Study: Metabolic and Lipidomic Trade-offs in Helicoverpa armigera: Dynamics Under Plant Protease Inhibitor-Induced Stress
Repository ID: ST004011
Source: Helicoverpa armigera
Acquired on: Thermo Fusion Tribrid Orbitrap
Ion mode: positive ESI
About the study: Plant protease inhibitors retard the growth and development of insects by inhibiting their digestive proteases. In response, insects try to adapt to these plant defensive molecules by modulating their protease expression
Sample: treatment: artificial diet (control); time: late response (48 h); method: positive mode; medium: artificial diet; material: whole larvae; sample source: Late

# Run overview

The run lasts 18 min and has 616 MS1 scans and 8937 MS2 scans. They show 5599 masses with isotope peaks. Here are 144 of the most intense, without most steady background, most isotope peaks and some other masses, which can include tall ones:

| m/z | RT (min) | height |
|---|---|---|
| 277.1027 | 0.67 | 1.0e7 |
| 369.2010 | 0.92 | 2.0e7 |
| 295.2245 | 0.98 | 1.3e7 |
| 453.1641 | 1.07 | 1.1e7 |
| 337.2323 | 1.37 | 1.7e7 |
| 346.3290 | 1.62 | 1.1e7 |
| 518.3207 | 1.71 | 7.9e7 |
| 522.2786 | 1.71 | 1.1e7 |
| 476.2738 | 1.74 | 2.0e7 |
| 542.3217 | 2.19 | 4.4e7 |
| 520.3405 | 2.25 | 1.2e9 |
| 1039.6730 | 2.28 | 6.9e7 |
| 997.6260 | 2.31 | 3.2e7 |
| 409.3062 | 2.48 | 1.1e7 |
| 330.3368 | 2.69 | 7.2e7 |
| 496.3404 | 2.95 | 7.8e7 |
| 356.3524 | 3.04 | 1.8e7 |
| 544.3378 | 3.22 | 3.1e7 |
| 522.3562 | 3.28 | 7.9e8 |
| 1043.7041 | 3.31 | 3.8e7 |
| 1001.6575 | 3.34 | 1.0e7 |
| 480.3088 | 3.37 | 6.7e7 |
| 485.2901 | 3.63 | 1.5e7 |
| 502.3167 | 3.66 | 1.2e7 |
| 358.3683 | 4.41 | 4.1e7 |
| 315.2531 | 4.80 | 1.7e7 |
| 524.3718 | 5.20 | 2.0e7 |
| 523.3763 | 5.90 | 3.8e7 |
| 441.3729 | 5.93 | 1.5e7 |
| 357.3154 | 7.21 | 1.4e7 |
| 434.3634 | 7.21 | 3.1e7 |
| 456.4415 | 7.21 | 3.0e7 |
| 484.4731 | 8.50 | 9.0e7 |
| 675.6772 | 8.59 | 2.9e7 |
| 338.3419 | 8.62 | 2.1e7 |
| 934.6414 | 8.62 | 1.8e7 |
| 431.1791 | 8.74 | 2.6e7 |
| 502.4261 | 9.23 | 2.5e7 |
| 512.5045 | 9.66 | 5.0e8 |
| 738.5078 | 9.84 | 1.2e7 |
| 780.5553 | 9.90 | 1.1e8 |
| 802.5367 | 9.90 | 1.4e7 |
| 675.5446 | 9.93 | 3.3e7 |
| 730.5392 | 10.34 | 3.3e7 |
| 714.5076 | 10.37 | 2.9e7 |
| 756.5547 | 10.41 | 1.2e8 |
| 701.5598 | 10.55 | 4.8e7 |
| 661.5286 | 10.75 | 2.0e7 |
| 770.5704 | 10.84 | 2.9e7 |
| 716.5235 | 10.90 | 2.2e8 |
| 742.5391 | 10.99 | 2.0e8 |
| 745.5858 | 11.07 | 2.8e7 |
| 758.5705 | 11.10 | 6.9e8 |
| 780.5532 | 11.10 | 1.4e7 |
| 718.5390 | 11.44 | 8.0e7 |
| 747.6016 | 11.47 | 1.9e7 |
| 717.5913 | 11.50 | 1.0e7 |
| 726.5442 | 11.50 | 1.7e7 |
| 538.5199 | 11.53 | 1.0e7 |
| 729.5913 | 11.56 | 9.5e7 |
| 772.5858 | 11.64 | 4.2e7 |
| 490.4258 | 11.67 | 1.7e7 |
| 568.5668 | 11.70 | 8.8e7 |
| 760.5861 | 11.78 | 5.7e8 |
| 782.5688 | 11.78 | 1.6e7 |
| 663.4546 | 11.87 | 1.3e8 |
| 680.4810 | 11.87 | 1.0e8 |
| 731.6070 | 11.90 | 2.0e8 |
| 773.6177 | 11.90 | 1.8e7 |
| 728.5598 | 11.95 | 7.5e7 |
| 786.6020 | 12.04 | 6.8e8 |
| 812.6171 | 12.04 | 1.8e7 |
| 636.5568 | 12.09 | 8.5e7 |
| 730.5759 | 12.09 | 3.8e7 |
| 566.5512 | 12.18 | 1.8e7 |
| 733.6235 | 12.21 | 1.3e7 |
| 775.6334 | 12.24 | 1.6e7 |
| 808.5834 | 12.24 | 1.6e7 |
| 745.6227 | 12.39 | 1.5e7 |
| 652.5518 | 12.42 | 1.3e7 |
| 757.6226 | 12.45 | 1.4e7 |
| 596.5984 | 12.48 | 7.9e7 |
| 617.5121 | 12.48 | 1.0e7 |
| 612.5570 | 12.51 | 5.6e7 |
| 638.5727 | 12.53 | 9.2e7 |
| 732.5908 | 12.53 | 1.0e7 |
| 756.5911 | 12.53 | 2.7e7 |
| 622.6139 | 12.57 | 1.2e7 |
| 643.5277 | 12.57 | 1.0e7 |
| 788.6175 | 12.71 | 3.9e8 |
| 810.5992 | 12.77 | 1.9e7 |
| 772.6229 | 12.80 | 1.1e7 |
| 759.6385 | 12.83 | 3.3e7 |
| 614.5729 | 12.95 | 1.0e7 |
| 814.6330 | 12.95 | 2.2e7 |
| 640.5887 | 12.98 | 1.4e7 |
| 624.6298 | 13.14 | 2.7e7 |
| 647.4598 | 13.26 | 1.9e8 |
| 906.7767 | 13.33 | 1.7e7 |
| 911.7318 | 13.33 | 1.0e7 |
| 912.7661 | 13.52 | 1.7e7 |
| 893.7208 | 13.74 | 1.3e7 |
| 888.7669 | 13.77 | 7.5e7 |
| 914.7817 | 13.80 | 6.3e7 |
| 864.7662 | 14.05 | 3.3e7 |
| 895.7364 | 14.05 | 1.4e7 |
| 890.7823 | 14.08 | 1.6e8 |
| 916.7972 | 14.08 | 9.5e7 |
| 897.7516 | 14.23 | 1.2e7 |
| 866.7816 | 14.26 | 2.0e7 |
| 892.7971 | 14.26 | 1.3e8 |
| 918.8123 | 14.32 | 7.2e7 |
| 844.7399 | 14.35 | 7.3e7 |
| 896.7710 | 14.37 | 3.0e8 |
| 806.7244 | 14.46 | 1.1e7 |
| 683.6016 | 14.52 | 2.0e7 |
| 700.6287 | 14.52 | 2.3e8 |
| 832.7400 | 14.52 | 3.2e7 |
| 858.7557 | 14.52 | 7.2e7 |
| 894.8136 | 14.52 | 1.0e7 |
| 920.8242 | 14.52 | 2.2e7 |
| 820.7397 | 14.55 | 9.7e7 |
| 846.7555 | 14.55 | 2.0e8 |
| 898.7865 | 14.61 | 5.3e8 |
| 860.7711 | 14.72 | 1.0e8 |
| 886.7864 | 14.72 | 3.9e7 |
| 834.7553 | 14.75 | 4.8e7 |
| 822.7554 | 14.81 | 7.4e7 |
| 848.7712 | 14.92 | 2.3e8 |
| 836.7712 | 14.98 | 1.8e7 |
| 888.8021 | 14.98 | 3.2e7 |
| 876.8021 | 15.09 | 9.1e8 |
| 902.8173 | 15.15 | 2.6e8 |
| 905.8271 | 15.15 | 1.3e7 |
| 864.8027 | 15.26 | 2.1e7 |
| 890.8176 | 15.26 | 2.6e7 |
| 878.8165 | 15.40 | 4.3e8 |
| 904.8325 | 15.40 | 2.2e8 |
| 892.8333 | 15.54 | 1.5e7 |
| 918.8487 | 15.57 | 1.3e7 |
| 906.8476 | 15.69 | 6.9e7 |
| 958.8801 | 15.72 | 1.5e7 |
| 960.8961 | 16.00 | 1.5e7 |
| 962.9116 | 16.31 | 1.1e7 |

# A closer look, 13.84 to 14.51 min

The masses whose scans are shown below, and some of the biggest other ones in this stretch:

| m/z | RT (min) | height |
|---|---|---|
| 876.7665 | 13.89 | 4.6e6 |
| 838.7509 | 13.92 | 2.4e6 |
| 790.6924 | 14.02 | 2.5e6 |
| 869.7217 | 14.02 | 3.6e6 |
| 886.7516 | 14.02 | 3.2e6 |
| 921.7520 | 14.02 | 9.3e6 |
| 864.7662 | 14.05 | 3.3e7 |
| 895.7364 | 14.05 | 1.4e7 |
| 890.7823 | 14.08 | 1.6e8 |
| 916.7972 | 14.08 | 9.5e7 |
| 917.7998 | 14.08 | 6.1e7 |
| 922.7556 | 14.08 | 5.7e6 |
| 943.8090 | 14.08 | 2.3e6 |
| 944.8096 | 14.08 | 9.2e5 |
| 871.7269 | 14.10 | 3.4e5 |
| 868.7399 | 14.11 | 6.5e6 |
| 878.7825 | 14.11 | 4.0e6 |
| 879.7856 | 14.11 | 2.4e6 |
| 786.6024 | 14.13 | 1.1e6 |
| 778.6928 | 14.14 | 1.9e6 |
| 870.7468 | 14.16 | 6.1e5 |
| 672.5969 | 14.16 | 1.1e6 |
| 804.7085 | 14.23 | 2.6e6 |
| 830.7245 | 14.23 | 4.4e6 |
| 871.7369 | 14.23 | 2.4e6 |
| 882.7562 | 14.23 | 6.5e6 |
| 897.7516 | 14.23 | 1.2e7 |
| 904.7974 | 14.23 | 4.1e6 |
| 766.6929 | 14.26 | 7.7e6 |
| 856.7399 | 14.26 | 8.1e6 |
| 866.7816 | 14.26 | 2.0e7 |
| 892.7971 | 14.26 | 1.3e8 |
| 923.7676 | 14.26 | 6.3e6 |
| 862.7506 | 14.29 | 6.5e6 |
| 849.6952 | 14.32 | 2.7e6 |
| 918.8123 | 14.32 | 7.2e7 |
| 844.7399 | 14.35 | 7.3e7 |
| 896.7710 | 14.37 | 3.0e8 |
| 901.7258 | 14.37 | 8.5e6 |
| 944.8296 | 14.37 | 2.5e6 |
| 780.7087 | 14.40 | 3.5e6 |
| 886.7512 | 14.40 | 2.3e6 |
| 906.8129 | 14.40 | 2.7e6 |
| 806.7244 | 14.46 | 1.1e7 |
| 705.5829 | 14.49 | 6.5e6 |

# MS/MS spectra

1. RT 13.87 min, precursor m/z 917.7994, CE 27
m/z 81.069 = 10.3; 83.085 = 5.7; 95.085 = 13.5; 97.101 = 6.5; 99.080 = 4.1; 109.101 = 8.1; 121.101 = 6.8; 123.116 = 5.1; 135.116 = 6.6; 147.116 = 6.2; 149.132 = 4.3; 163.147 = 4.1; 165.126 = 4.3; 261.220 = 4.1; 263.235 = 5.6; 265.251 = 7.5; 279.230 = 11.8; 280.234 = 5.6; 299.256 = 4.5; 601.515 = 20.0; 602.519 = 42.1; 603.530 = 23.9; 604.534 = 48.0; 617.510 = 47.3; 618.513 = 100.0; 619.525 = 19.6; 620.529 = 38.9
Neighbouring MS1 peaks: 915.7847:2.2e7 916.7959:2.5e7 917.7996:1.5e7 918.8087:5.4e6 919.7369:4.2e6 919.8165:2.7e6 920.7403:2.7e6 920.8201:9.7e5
Composition C57H106NO7+; not identified further. The selected precursor is its M+1 isotope peak.

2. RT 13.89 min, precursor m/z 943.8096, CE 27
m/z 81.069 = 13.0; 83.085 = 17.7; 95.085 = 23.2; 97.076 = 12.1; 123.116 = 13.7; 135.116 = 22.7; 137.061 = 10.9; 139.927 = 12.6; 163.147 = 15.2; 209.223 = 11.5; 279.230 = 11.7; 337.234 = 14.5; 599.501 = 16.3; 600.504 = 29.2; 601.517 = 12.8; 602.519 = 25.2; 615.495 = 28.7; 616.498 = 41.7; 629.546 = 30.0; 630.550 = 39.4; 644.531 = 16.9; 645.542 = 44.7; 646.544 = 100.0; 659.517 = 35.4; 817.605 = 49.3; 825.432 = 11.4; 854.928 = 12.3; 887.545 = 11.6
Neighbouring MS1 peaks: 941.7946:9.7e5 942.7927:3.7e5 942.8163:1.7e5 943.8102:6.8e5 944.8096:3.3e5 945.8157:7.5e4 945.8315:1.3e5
Best ion formula, uncertain: C58H107N2O7+. This ion alone may not settle the call.
Fragment ions: 81.069 C6H9+; 83.085 C6H11+; 95.085 C7H11+; 97.076 C5H9N2+; 123.116 C9H15+; 135.116 C10H15+; 163.147 C12H19+; 279.230 C18H31O2+; 337.234 C20H33O4+; 599.501 C39H67O4+; 601.517 C39H69O4+; 615.495 C39H67O5+; 629.546 C41H73O4+; 645.542 C41H73O5+

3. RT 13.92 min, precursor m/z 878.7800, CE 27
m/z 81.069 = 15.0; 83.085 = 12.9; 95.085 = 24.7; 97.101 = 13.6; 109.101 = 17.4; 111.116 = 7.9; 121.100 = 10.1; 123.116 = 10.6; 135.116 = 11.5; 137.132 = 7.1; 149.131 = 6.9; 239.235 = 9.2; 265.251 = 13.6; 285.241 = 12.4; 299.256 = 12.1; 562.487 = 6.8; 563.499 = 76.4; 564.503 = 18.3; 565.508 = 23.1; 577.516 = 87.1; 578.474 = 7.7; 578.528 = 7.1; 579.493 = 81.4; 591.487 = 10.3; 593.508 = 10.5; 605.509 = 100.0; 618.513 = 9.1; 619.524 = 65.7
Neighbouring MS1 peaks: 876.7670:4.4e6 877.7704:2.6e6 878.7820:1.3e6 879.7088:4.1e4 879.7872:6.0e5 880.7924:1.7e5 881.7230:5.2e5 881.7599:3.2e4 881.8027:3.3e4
Best ion formula, uncertain: C54H104NO7+.
Fragment ions: 81.069 C6H9+; 83.085 C6H11+; 95.085 C7H11+; 97.101 C7H13+; 109.101 C8H13+; 111.116 C8H15+; 121.100 C9H13+; 123.116 C9H15+; 135.116 C10H15+; 137.132 C10H17+; 149.131 C11H17+; 239.235 C16H31O+; 265.251 C18H33O+; 285.241 C17H33O3+; 299.256 C18H35O3+; 563.499 C36H67O4+; 577.516 C37H69O4+; 578.474 C35H64NO5+; 579.493 C36H67O5+; 593.508 C37H69O5+; 605.509 C38H69O5+; 619.524 C39H71O5+

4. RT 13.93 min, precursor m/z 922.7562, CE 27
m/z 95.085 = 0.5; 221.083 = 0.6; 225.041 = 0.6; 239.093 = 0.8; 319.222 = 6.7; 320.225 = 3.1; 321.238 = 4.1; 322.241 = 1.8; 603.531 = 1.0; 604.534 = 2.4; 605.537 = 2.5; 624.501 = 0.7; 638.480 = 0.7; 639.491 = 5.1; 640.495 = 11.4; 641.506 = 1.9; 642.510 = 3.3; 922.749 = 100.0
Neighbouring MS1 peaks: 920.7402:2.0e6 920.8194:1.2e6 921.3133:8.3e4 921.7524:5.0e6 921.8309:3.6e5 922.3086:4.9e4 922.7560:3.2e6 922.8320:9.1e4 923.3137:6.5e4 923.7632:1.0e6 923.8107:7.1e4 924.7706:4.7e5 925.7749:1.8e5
Composition C57H102NaO7+; not identified further. The selected precursor is its M+1 isotope peak.

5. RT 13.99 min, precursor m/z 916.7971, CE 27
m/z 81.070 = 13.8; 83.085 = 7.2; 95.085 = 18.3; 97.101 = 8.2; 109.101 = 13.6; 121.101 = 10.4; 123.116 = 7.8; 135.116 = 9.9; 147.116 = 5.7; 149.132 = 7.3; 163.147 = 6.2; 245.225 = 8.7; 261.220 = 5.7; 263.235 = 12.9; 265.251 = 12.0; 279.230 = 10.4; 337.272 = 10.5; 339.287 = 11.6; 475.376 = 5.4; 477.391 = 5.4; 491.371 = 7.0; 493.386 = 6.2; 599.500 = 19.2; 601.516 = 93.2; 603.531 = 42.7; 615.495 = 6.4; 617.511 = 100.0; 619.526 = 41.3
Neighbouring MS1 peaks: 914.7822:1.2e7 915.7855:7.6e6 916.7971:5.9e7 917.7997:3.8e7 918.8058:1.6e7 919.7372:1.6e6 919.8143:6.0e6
Best ion formula, uncertain: C57H106NO7+.
Fragment ions: 81.070 C6H9+; 83.085 C6H11+; 95.085 C7H11+; 97.101 C7H13+; 109.101 C8H13+; 121.101 C9H13+; 123.116 C9H15+; 135.116 C10H15+; 147.116 C11H15+; 149.132 C11H17+; 163.147 C12H19+; 245.225 C18H29+; 261.220 C18H29O+; 263.235 C18H31O+; 265.251 C18H33O+; 279.230 C18H31O2+; 337.272 C21H37O3+; 339.287 C21H39O3+; 475.376 C30H51O4+; 477.391 C30H53O4+; 491.371 C30H51O5+; 493.386 C30H53O5+; 599.500 C39H67O4+; 601.516 C39H69O4+; 603.531 C39H71O4+; 615.495 C39H67O5+; 617.511 C39H69O5+; 619.526 C39H71O5+

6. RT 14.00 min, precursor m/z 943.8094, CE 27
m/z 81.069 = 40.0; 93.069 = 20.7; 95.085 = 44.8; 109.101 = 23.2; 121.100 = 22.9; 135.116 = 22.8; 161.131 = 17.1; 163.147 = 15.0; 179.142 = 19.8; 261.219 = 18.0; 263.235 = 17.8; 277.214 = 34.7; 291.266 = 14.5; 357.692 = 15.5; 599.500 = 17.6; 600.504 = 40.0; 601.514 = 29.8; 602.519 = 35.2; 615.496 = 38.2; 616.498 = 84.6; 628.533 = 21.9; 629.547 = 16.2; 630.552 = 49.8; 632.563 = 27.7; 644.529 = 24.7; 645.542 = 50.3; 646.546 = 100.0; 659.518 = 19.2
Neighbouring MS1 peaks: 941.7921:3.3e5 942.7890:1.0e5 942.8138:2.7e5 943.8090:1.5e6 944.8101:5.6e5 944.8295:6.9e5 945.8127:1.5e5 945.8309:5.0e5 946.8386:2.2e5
Best ion formula, uncertain: C58H107N2O7+. This ion alone may not settle the call.
Fragment ions: 81.069 C6H9+; 93.069 C7H9+; 95.085 C7H11+; 109.101 C8H13+; 121.100 C9H13+; 135.116 C10H15+; 161.131 C12H17+; 163.147 C12H19+; 179.142 C12H19O+; 261.219 C18H29O+; 263.235 C18H31O+; 277.214 C18H29O2+; 291.266 C20H35O+; 599.500 C39H67O4+; 615.496 C39H67O5+; 629.547 C41H73O4+; 645.542 C41H73O5+

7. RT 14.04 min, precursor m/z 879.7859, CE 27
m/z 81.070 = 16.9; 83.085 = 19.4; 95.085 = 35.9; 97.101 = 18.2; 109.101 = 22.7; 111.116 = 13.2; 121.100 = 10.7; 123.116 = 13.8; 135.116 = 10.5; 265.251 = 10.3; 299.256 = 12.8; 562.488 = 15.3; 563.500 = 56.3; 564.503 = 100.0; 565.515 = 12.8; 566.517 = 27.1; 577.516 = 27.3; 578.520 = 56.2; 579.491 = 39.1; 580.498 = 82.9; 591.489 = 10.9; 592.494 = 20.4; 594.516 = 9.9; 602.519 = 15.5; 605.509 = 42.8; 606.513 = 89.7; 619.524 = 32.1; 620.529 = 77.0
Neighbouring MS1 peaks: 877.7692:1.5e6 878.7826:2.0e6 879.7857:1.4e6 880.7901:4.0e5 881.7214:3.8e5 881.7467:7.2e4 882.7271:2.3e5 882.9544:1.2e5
Best ion formula, uncertain: C54H104NO7+. The selected precursor is its M+1 isotope peak.

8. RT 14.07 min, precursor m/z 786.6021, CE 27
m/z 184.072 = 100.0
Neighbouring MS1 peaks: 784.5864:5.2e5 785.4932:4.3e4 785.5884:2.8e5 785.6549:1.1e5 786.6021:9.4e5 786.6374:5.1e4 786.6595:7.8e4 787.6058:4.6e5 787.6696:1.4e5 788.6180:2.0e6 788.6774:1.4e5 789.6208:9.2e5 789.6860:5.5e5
Composition C44H85NO8P+; not identified further.
Fragment ions: 184.072 C5H15NO4P+

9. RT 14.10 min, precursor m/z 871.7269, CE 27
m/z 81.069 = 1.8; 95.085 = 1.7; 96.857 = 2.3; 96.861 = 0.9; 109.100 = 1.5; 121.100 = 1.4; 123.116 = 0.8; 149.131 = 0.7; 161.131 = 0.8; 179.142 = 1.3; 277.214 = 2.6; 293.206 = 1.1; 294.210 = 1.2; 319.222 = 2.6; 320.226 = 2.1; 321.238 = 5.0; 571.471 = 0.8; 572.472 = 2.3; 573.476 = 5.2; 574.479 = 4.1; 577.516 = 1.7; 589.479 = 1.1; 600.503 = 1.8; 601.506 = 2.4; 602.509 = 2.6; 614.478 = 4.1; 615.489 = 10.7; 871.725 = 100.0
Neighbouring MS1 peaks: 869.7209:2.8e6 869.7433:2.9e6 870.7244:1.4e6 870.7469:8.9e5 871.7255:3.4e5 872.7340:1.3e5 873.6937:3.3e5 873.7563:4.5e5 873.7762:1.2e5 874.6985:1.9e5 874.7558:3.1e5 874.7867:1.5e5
Best ion formula, uncertain: C53H98NaO7+. The selected precursor is its M+2 isotope peak.

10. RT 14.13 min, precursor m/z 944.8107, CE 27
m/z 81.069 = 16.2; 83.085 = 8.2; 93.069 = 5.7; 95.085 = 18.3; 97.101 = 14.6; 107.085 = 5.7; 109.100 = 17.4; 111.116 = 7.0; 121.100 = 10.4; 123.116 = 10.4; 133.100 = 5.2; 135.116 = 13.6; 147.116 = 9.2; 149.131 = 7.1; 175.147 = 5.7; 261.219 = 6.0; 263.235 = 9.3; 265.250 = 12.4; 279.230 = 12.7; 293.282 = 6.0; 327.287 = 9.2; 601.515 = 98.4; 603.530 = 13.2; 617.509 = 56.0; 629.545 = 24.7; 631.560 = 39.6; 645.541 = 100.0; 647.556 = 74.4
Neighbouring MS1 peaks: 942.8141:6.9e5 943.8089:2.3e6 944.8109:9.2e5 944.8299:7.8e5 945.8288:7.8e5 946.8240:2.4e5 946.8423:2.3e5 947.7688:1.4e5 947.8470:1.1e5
By mass alone: 149.131 C11H17+, 147.116 C11H15+, 135.116 C10H15+, 133.100 C10H13+, 123.116 C9H15+, 121.100 C9H13+, 111.116 C8H15+, 109.100 C8H13+, 107.085 C8H11+, 97.101 C7H13+, 95.085 C7H11+, 93.069 C7H9+, 83.085 C6H11+, 81.069 C6H9+. Formula: undetermined. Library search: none.

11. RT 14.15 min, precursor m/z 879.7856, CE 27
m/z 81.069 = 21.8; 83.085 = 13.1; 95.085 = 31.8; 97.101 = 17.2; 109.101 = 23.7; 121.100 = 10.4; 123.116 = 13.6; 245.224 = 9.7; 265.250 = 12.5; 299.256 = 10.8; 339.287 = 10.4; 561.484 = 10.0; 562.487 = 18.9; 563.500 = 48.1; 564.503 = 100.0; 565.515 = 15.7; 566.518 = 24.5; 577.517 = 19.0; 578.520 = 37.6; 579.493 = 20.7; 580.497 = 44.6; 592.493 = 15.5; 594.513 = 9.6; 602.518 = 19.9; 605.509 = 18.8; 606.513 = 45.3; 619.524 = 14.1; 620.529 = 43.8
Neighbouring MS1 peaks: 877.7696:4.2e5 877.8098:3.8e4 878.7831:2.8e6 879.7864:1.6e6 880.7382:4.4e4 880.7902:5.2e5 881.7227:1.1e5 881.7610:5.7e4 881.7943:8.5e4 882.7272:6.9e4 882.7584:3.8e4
Best ion formula, uncertain: C54H104NO7+. The selected precursor is its M+1 isotope peak.

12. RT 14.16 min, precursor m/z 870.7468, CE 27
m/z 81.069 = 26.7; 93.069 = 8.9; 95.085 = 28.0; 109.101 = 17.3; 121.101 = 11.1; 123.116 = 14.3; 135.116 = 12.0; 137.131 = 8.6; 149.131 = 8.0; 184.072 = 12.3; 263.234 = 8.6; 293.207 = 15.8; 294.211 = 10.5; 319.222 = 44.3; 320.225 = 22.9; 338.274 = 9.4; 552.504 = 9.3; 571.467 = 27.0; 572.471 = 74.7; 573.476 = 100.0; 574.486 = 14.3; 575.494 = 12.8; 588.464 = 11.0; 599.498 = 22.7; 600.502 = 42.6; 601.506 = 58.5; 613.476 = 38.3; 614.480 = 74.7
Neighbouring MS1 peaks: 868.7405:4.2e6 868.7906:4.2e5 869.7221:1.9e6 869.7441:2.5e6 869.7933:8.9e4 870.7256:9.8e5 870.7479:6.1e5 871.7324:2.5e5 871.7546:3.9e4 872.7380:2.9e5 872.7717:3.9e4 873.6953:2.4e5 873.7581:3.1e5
Best ion formula, uncertain: C55H98NO6+. The selected precursor is its M+2 isotope peak. The spectrum may be mixed.

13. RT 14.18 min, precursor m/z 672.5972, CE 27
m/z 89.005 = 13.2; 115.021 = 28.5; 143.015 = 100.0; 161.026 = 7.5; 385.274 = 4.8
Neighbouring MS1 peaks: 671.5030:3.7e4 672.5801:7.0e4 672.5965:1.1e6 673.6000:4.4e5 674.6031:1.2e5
Tentatively hexadecyl 3-(3-octadecoxy-3-oxopropyl)sulfanylpropanoate, CCCCCCCCCCCCCCCCCCOC(=O)CCSCCC(=O)OCCCCCCCCCCCCCCCC or a related isomer (C40H78O4S, [M+NH4]+).
Fragment ions: 89.005 C3H5OS+; 115.021 C5H7OS+; 143.015 C6H7O2S+; 161.026 C6H9O3S+

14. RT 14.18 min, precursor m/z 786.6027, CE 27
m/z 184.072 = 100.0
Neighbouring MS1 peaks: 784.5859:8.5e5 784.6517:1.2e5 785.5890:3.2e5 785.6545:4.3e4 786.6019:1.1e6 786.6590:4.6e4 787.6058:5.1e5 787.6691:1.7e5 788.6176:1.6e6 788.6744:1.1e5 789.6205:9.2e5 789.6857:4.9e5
Composition C44H85NO8P+; not identified further. Likely class: Glycerophospholipids.
Fragment ions: 184.072 C5H15NO4P+

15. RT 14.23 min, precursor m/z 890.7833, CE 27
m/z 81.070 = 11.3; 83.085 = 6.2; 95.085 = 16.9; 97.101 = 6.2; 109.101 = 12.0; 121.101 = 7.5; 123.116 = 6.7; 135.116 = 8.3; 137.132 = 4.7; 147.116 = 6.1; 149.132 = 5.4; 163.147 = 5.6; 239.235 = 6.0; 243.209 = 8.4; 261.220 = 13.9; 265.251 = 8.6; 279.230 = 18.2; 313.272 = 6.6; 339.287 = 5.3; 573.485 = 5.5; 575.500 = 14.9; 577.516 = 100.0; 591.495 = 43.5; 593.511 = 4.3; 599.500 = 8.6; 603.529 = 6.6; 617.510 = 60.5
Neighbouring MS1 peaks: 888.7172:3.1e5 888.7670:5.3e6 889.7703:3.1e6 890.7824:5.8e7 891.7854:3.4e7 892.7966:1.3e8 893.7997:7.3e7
[M+NH4]+ of C55H100O7. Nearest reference: TG 52:3;O; the fit is partial. Only the total of carbons and double bonds is known.
Fragment ions: 81.070 C6H9+; 95.085 C7H11+; 109.101 C8H13+; 121.101 C9H13+; 135.116 C10H15+; 239.235 C16H31O+; 243.209 C18H27+; 261.220 C18H29O+; 265.251 C18H33O+; 279.230 C18H31O2+; 313.272 C19H37O3+; 339.287 C21H39O3+; 573.485 C37H65O4+; 575.500 C37H67O4+; 577.516 C37H69O4+; 591.495 C37H67O5+; 603.529 C39H71O4+; 617.510 C39H69O5+

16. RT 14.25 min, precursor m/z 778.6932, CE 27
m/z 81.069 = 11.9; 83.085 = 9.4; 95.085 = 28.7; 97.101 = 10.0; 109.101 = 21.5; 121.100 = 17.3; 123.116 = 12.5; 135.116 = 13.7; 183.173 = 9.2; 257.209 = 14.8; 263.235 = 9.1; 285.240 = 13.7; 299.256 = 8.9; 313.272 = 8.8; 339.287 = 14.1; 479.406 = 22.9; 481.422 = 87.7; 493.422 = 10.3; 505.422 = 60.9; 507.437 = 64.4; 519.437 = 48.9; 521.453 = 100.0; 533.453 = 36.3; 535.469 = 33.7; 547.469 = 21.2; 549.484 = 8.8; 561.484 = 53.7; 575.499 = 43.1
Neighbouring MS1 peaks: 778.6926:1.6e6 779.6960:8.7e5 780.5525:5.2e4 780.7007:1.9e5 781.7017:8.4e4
[M+NH4]+ of TG 45:2, C48H88O6 (rule-based lipid annotation). Only the total of carbons and double bonds is known.
Fragment ions: 81.069 C6H9+; 83.085 C6H11+; 95.085 C7H11+; 97.101 C7H13+; 109.101 C8H13+; 121.100 C9H13+; 123.116 C9H15+; 135.116 C10H15+; 183.173 C12H23O+; 257.209 C15H29O3+; 263.235 C18H31O+; 285.240 C17H33O3+; 299.256 C18H35O3+; 313.272 C19H37O3+; 339.287 C21H39O3+; 479.406 C30H55O4+; 481.422 C30H57O4+; 493.422 C31H57O4+; 505.422 C32H57O4+; 507.437 C32H59O4+; 519.437 C33H59O4+; 521.453 C33H61O4+; 533.453 C34H61O4+; 535.469 C34H63O4+; 547.469 C35H63O4+; 549.484 C35H65O4+; 561.484 C36H65O4+; 575.499 C37H67O4+

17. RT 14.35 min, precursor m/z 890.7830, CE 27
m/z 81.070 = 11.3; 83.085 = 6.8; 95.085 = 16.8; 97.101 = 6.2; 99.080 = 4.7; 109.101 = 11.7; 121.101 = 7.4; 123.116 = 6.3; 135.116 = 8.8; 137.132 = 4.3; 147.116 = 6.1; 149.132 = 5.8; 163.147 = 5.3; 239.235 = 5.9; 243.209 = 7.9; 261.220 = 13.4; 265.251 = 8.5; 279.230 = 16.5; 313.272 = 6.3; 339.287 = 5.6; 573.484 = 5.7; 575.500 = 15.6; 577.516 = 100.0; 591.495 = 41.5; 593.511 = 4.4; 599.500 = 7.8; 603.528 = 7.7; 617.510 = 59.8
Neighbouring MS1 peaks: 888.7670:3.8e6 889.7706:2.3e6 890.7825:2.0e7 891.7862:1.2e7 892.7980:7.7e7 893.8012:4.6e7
Level 3: C55H100O7 | [M+NH4]+ | TG 52:3;O or isomer.
Fragment ions: 81.070 C6H9+; 95.085 C7H11+; 109.101 C8H13+; 121.101 C9H13+; 135.116 C10H15+; 239.235 C16H31O+; 243.209 C18H27+; 265.251 C18H33O+; 279.230 C18H31O2+; 313.272 C19H37O3+; 339.287 C21H39O3+; 573.484 C37H65O4+; 575.500 C37H67O4+; 577.516 C37H69O4+; 591.495 C37H67O5+; 617.510 C39H69O5+

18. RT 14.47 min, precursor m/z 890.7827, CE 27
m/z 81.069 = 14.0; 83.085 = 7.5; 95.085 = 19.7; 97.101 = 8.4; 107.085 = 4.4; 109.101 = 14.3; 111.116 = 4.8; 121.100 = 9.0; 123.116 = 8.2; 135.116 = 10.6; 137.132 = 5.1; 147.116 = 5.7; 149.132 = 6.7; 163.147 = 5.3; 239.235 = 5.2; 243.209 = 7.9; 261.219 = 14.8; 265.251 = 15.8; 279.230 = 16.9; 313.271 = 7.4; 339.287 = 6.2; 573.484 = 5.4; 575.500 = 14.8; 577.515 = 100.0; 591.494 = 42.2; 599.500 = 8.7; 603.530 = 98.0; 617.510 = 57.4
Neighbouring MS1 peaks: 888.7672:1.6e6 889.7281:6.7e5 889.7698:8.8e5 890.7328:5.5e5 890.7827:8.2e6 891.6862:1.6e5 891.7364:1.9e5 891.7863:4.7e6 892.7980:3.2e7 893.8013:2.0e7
Ion C55H104NO7+, likely [M+NH4]+ of C55H100O7; structure open.
Fragment ions: 81.069 C6H9+; 83.085 C6H11+; 95.085 C7H11+; 97.101 C7H13+; 107.085 C8H11+; 109.101 C8H13+; 111.116 C8H15+; 121.100 C9H13+; 123.116 C9H15+; 135.116 C10H15+; 137.132 C10H17+; 147.116 C11H15+; 149.132 C11H17+; 163.147 C12H19+; 239.235 C16H31O+; 243.209 C18H27+; 261.219 C18H29O+; 265.251 C18H33O+; 279.230 C18H31O2+; 313.271 C19H37O3+; 339.287 C21H39O3+; 573.484 C37H65O4+; 575.500 C37H67O4+; 577.515 C37H69O4+; 591.494 C37H67O5+; 603.530 C39H71O4+; 617.510 C39H69O5+

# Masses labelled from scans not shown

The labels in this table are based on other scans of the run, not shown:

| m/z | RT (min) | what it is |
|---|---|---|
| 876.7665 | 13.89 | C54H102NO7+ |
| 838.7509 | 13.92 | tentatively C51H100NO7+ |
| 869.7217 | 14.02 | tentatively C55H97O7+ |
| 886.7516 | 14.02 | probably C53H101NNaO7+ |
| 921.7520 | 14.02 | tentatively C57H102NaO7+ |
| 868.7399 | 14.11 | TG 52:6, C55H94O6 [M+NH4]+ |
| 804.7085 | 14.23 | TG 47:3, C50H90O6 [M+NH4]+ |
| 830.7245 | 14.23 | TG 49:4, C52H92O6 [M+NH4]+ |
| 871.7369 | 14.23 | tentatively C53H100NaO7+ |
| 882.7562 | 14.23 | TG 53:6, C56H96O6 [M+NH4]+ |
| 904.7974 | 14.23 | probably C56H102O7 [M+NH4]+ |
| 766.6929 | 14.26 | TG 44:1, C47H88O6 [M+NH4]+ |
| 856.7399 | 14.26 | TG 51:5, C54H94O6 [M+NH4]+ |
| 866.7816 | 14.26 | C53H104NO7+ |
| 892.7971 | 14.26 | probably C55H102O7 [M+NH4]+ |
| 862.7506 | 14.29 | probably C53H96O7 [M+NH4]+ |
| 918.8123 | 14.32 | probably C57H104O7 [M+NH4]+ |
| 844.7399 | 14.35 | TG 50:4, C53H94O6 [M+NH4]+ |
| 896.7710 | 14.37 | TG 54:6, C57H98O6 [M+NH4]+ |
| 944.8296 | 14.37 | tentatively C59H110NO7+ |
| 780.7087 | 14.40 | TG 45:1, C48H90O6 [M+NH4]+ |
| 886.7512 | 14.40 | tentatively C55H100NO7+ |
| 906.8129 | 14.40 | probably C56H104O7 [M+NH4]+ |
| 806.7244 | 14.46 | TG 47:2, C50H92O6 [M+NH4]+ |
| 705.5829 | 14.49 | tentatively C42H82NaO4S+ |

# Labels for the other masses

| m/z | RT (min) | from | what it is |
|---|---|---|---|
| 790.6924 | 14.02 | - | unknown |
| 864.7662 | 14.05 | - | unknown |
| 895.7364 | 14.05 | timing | probably [M+Na]+ of the molecule that gives 890.7823 (tentatively TG 52:3;O or an isomer) |
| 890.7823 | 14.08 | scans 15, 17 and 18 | tentatively TG 52:3;O or an isomer, C55H100O7 [M+NH4]+ |
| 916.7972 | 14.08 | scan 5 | tentatively C57H106NO7+ |
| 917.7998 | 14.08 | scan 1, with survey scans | probably an isotope peak of 916.7972 |
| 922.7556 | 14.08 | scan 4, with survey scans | probably an isotope peak of 921.7520 |
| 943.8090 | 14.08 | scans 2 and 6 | tentatively C58H107N2O7+ |
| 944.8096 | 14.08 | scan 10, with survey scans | probably an isotope peak of 943.8090 |
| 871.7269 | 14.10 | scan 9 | perhaps an isotope peak of C53H98NaO7+ |
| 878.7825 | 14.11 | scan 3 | tentatively C54H104NO7+ |
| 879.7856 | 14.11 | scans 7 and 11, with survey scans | probably an isotope peak of 878.7825 |
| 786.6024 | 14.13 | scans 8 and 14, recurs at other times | C44H85NO8P+ (perhaps background, or a peak's tail) |
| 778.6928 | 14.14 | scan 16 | TG 45:2, C48H88O6 [M+NH4]+ |
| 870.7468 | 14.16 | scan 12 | perhaps an isotope peak of C55H98NO6+ |
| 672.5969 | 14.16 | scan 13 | tentatively hexadecyl 3-(3-octadecoxy-3-oxopropyl)sulfanylpropanoate or an isomer, C40H78O4S [M+NH4]+ |
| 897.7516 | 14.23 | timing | probably [M+Na]+ of the molecule that gives 892.7971 (C55H102O7) |
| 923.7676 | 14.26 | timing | probably [M+Na]+ of the molecule that gives 918.8123 (C57H104O7) |
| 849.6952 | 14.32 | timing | probably [M+Na]+ of the molecule that gives 844.7399 (TG 50:4) |
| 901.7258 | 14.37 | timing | probably [M+Na]+ of the molecule that gives 896.7710 (TG 54:6) |

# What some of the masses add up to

- At 14.08 min, 2 masses probably come from one molecule, tentatively TG 52:3;O or an isomer (C55H100O7): 890.7823 [M+NH4]+ and 895.7364 [M+Na]+.
- At 14.26 min, 2 masses probably come from one molecule, C55H102O7: 892.7971 [M+NH4]+ and 897.7516 [M+Na]+.
- At 14.32 min, 2 masses probably come from one molecule, C57H104O7: 918.8123 [M+NH4]+ and 923.7676 [M+Na]+.
- At 14.35 min, 2 masses probably come from one molecule, TG 50:4 (C53H94O6): 844.7399 [M+NH4]+ and 849.6952 [M+Na]+.
- At 14.37 min, 2 masses probably come from one molecule, TG 54:6 (C57H98O6): 896.7710 [M+NH4]+ and 901.7258 [M+Na]+.